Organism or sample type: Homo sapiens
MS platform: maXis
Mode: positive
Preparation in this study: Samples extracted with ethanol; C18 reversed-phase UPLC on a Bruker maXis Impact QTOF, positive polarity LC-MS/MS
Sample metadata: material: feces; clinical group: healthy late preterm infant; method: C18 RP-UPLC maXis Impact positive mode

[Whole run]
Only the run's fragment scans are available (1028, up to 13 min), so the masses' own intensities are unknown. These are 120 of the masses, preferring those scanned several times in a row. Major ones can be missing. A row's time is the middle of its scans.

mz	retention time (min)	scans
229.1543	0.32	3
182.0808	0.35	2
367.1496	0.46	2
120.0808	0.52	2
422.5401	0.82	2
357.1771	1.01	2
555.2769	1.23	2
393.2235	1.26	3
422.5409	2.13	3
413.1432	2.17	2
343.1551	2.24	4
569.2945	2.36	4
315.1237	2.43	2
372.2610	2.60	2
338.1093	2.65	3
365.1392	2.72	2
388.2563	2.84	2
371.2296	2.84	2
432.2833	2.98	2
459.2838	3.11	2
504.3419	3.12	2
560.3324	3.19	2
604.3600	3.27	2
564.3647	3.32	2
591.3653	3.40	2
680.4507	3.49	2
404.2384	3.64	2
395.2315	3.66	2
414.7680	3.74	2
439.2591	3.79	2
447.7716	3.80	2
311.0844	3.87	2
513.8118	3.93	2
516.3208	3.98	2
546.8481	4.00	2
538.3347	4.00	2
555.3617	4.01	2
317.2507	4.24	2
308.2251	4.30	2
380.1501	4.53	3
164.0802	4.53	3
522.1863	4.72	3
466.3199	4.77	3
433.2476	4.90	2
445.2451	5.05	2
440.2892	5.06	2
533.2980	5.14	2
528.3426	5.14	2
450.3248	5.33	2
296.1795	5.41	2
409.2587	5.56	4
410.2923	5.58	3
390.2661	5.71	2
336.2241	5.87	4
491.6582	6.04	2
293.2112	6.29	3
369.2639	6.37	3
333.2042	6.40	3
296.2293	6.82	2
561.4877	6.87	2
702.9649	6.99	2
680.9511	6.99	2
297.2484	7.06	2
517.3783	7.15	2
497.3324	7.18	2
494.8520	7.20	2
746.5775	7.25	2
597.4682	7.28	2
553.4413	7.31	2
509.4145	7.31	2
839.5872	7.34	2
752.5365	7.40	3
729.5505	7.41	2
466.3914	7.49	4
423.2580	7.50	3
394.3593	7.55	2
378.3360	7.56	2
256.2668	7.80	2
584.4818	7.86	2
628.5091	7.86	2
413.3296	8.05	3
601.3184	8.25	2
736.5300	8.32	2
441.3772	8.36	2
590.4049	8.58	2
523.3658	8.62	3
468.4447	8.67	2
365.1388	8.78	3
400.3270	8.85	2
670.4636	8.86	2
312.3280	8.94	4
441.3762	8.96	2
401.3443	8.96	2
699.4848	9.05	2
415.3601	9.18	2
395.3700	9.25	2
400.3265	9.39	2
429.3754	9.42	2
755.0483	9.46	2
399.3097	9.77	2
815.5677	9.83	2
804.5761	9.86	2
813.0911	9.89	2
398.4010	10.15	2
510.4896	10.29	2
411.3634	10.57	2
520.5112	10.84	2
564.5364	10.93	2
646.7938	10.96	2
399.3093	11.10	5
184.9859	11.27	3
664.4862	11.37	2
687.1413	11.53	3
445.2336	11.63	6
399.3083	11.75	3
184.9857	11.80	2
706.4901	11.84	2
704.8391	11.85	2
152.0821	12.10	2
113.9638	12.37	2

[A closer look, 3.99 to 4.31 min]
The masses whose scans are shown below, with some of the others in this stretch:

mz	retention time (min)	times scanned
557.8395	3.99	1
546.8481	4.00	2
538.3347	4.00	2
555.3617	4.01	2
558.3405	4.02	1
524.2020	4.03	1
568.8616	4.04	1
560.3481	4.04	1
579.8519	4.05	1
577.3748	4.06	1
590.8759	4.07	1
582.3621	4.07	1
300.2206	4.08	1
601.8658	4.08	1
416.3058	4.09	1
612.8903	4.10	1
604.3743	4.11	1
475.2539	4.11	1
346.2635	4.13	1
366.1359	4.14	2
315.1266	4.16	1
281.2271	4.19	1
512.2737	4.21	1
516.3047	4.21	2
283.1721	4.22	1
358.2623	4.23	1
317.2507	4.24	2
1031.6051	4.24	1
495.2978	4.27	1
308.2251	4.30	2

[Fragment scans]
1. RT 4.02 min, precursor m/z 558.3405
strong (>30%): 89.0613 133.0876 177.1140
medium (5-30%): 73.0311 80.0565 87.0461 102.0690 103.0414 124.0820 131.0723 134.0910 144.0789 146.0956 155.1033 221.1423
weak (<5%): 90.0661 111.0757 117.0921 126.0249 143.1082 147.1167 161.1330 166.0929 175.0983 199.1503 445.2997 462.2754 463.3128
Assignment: Small ions: 89.0613 C4H9O2+, 87.0461 C4H7O2+. Commonly read as 89.0613 (polyethylene glycol unit), though other structures fit. Formula: undetermined. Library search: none.

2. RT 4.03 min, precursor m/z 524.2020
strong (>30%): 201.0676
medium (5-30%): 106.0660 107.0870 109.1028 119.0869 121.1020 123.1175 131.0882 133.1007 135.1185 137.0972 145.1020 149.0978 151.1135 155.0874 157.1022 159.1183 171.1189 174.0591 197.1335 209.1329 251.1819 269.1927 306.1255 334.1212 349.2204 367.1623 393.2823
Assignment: Tentative composition C26H30N5O5S+. This scan alone may not settle the call.
Fragment ions: 197.1335 C15H17+; 174.0591 C7H12NO2S+; 159.1183 C12H15+; 157.1022 C12H13+; 155.0874 C12H11+; 151.1135 C10H15O+; 149.0978 C10H13O+; 145.1020 C11H13+; 137.0972 C9H13O+; 135.1185 C10H15+; 133.1007 C10H13+; 131.0882 C7H15S+; 123.1175 C9H15+; 121.1020 C9H13+; 119.0869 C9H11+; 109.1028 C8H13+; 107.0870 C8H11+; 106.0660 C7H8N+

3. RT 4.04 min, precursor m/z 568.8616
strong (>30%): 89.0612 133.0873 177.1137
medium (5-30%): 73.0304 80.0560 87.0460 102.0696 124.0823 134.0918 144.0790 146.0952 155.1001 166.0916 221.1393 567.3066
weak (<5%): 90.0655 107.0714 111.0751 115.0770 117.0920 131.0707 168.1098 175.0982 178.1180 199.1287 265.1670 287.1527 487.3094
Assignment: Small ions: 89.0612 C4H9O2+, 87.0460 C4H7O2+, 73.0304 C3H5O2+. Commonly read as 89.0612 (polyethylene glycol unit), though other structures fit. Formula: undetermined. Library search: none.

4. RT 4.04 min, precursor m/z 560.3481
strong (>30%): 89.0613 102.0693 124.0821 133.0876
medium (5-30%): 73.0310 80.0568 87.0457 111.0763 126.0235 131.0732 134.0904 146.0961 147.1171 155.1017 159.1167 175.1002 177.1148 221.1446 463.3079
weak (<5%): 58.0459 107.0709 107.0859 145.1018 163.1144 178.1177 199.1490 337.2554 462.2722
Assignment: Small ions: 89.0613 C4H9O2+, 87.0457 C4H7O2+. Commonly read as 89.0613 (polyethylene glycol unit), though other structures fit. Formula: undetermined. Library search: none.

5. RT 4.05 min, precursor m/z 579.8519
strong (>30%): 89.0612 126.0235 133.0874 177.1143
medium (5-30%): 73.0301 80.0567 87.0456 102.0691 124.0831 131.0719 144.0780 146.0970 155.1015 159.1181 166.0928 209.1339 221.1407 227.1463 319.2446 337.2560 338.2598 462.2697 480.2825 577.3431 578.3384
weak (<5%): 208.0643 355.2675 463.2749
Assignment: Small ions: 89.0612 C4H9O2+, 87.0456 C4H7O2+, 73.0301 C3H5O2+. Commonly read as 89.0612 (polyethylene glycol unit), though other structures fit. Formula: undetermined. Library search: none.

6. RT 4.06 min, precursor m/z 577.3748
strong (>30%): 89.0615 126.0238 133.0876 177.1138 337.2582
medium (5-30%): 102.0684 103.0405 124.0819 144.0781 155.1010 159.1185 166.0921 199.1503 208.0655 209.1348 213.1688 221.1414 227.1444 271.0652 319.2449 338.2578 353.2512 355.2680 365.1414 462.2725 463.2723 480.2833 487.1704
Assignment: Small ions: 89.0615 C4H9O2+. Commonly read as 89.0615 (polyethylene glycol unit), though other structures fit. Formula: undetermined. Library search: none.

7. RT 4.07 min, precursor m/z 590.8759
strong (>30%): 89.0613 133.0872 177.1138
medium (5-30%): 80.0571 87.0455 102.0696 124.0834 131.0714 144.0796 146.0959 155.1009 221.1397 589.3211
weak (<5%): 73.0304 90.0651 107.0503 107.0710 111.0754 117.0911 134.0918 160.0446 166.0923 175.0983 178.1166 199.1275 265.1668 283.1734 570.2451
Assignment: Small ions: 89.0613 C4H9O2+, 87.0455 C4H7O2+. Commonly read as 89.0613 (polyethylene glycol unit), though other structures fit. Formula: undetermined. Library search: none.

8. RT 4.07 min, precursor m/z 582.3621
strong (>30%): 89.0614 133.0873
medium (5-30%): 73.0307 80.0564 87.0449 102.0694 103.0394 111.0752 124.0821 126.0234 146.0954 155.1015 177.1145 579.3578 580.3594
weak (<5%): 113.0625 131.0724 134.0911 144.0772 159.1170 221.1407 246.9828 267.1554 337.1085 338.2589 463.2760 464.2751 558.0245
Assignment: Tentative composition C38H48NO4+. Another ion of the same compound would help confirm this.
Fragment ions: 146.0954 C10H12N+; 131.0724 C6H11O3+; 103.0394 C4H7O3+; 87.0449 C4H7O2+

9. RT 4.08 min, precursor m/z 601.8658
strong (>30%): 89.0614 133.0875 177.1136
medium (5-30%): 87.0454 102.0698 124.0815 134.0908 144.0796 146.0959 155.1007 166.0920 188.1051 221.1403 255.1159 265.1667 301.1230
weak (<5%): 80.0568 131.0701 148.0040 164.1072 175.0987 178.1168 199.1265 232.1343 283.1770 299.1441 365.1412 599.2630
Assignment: Small ions: 89.0614 C4H9O2+, 87.0454 C4H7O2+. Commonly read as 89.0614 (polyethylene glycol unit), though other structures fit. Formula: undetermined. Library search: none.

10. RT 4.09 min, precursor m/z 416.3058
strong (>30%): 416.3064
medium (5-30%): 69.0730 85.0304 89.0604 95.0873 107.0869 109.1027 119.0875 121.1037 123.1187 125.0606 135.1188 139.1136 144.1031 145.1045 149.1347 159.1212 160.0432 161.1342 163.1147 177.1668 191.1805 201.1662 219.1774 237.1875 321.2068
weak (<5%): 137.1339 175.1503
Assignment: Likely formula C22H41NO6 ([M+H]+, ion C22H42NO6+).
Fragment ions: 416.3064 C22H42NO6+ precursor; 321.2068 C19H29O4+; 237.1875 C15H25O2+; 219.1774 C15H23O+; 201.1662 C15H21+; 191.1805 C14H23+; 175.1503 C13H19+; 161.1342 C12H17+; 149.1347 C11H17+; 144.1031 C7H14NO2+; 139.1136 C9H15O+; 137.1339 C10H17+; 135.1188 C10H15+; 125.0606 C7H9O2+; 123.1187 C9H15+; 119.0875 C9H11+; 109.1027 C8H13+; 107.0869 C8H11+; 95.0873 C7H11+; 85.0304 C4H5O2+

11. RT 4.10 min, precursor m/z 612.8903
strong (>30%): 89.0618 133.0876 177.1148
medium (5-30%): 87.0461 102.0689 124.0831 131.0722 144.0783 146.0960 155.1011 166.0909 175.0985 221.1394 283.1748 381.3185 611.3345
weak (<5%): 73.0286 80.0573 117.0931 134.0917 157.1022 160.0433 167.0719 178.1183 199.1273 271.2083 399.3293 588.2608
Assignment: Small ions: 89.0618 C4H9O2+, 87.0461 C4H7O2+. Commonly read as 89.0618 (polyethylene glycol unit), though other structures fit. Formula: undetermined. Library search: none.

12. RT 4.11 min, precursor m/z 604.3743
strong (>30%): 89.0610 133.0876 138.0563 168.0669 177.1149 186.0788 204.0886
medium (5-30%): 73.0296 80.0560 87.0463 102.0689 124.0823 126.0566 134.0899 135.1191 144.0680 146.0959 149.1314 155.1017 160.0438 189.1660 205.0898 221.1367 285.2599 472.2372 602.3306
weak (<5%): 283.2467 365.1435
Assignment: Small ions: 135.1191 C10H15+, 89.0610 C4H9O2+, 87.0463 C4H7O2+, 73.0296 C3H5O2+. Commonly read as 89.0610 (polyethylene glycol unit), though other structures fit. Candidate ion formulas, none certain: C30H54NO11+, score 0.21. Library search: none.

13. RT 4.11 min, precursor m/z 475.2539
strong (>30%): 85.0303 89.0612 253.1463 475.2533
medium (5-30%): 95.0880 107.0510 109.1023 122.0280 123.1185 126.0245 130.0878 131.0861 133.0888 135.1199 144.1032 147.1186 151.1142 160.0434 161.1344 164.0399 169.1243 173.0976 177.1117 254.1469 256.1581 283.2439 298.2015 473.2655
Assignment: Likely formula C22H38N2O7S ([M+H]+, ion C22H39N2O7S+). This scan alone may not settle the call.
Fragment ions: 475.2533 C22H39N2O7S+ precursor; 298.2015 C16H28NO4+; 177.1117 C8H17O4+; 173.0976 C12H13O+; 169.1243 C10H17O2+; 164.0399 C5H10NO3S+; 161.1344 C12H17+; 160.0434 C6H10NO2S+; 151.1142 C10H15O+; 147.1186 C11H15+; 144.1032 C7H14NO2+; 131.0861 C10H11+; 130.0878 C6H12NO2+; 123.1185 C9H15+; 122.0280 C3H8NO2S+; 109.1023 C8H13+; 107.0510 C7H7O+; 89.0612 C4H9O2+; 85.0303 C4H5O2+
Possible structures for C22H38N2O7S [M+H]+ (probability): CCCCCC=CC(CC(=O)OC(CC(=O)[O-])C[N+](C)(C)C)SCC(NC(C)=O)C(=O)O (in silico): 11%; not listed: 89%

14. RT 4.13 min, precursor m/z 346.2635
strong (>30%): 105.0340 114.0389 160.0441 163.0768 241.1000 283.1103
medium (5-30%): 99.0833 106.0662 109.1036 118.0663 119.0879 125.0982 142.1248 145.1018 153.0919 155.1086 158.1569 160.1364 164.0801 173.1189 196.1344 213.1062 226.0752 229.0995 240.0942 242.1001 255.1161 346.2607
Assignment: Tentative composition C18H36NO5+. This scan alone may not settle the call. Much of the strong signal is not assigned to this ion.

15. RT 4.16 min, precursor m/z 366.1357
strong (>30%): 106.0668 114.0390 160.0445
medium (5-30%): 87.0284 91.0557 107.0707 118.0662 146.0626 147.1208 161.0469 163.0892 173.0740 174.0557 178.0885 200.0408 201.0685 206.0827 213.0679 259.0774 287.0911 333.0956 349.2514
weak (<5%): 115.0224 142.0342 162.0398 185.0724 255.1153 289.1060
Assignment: Candidate ion formulas, none certain: C13H24N3O7S+, score 0.09. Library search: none.

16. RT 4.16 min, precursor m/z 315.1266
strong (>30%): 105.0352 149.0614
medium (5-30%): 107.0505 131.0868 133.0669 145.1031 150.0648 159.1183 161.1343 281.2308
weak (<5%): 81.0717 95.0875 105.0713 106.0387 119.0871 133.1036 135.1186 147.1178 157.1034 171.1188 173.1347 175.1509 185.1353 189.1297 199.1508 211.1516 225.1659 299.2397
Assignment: Tentatively Diethylene glycol dibenzoate, O=C(OCCOCCOC(=O)c1ccccc1)c1ccccc1 or a related isomer (C18H18O5, [M+H]+).
Fragment ions: 159.1183 C12H15+; 149.0614 C9H9O2+; 147.1178 C11H15+; 145.1031 C11H13+; 135.1186 C10H15+; 133.0669 C9H9O+; 131.0868 C10H11+; 107.0505 C7H7O+; 105.0713 C8H9+; 105.0352 C7H5O+
Possible structures for C18H18O5 [M+H]+ (probability): Diethylene glycol dibenzoate, O=C(OCCOCCOC(=O)c1ccccc1)c1ccccc1: 47%; not listed: 53%

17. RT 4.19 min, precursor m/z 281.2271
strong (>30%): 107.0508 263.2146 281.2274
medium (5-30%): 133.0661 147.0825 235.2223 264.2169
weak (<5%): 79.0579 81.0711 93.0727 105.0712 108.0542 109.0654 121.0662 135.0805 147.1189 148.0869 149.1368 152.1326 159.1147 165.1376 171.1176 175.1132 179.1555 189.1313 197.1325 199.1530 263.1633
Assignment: Likely formula C16H28N2O2 ([M+H]+, ion C16H29N2O2+). This scan alone may not settle the call.
Fragment ions: 263.2146 C16H27N2O+ (loss of H2O); 147.0825 C10H11O+; 133.0661 C9H9O+; 107.0508 C7H7O+

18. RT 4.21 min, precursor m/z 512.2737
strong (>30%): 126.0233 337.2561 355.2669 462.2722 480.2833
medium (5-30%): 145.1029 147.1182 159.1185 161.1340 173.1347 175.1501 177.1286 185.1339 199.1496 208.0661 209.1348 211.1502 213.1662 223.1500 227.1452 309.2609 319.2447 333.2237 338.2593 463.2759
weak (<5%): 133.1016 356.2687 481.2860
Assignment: The ion is C26H42NO7S+. Likely class: Steroids and steroid derivatives. This scan alone may not settle the call.
Fragment ions: 208.0661 C7H14NO4S+; 199.1496 C15H19+; 185.1339 C14H17+; 177.1286 C12H17O+; 175.1501 C13H19+; 161.1340 C12H17+; 159.1185 C12H15+; 147.1182 C11H15+; 145.1029 C11H13+; 133.1016 C10H13+; 126.0233 C2H8NO3S+

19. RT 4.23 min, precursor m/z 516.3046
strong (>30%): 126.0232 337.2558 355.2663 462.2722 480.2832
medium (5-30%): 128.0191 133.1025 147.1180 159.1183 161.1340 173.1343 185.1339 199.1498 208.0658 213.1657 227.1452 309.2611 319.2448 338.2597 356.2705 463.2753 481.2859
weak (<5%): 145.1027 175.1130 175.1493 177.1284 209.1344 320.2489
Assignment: [M+H]+ of C26H45NO7S, probably taurohyocholic acid, CC(CCC(=O)NCCS(=O)(=O)O)C1CCC2C3C(O)C(O)C4CC(O)CCC4(C)C3CCC12C. Likely class: Steroids and steroid derivatives.
Fragment ions: 480.2832 C26H42NO5S+ (loss of 2 H2O); 462.2722 C26H40NO4S+ (loss of 3 H2O); 208.0658 C7H14NO4S+ (piece *C(C)CCC(=O)NCCS(=O)(=O)O); 199.1498 C15H19+; 185.1339 C14H17+; 177.1284 C12H17O+; 175.1493 C13H19+; 175.1130 C12H15O+; 173.1343 C13H17+; 161.1340 C12H17+; 159.1183 C12H15+; 147.1180 C11H15+; 145.1027 C11H13+; 133.1025 C10H13+; 128.0191 CH6NO6+; 126.0232 C2H8NO3S+
Possible structures for C26H45NO7S [M+H]+ (probability): taurohyocholic acid, CC(CCC(=O)NCCS(=O)(=O)O)C1CCC2C3C(O)C(O)C4CC(O)CCC4(C)C3CCC12C: 74%; not listed: 26%

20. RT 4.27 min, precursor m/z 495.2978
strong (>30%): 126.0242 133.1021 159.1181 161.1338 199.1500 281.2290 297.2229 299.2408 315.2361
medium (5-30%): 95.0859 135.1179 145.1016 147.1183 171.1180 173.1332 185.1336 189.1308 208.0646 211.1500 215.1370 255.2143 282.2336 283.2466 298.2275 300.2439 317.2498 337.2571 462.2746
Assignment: Mass differences fit C6H12O6 to 315.2361. Small ions: 135.1179 C10H15+. Formula: undetermined. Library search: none.

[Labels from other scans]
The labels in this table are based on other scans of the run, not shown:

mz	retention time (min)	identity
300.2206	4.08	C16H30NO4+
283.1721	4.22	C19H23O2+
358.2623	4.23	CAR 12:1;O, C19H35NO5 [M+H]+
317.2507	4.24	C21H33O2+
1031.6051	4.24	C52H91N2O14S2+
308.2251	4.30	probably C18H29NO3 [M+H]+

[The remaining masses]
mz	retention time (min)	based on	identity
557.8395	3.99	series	likely an ethoxylated polymer, one of a series 44.026 Da apart in neutral mass
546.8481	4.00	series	likely an ethoxylated polymer, one of a series 44.026 Da apart in neutral mass
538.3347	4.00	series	likely an ethoxylated polymer, one of a series 44.026 Da apart in neutral mass
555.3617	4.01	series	likely an ethoxylated polymer, one of a series 44.026 Da apart in neutral mass
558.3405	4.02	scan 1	unknown
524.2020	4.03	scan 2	tentatively C26H30N5O5S+
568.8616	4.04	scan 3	unknown
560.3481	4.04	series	likely an ethoxylated polymer, one of a series 44.026 Da apart in neutral mass
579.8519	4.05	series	likely an ethoxylated polymer, one of a series 44.026 Da apart in neutral mass
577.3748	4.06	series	likely an ethoxylated polymer, one of a series 44.026 Da apart in neutral mass
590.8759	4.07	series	likely an ethoxylated polymer, one of a series 44.026 Da apart in neutral mass
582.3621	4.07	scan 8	tentatively C38H48NO4+, in a PEG-type series, so probably a contaminant
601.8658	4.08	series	likely an ethoxylated polymer, one of a series 44.026 Da apart in neutral mass
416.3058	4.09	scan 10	probably C22H41NO6 [M+H]+
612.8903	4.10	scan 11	unknown
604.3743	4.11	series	likely an ethoxylated polymer, one of a series 44.026 Da apart in neutral mass
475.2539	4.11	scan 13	probably C22H38N2O7S [M+H]+
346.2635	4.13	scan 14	tentatively C18H36NO5+ (the spectrum may be mixed)
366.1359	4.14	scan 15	unknown
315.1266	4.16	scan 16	tentatively Diethylene glycol dibenzoate or an isomer, C18H18O5 [M+H]+, usually a lab contaminant
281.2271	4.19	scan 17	probably C16H28N2O2 [M+H]+
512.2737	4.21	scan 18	probably C26H42NO7S+
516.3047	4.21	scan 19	likely taurohyocholic acid, C26H45NO7S [M+H]+
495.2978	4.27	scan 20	unknown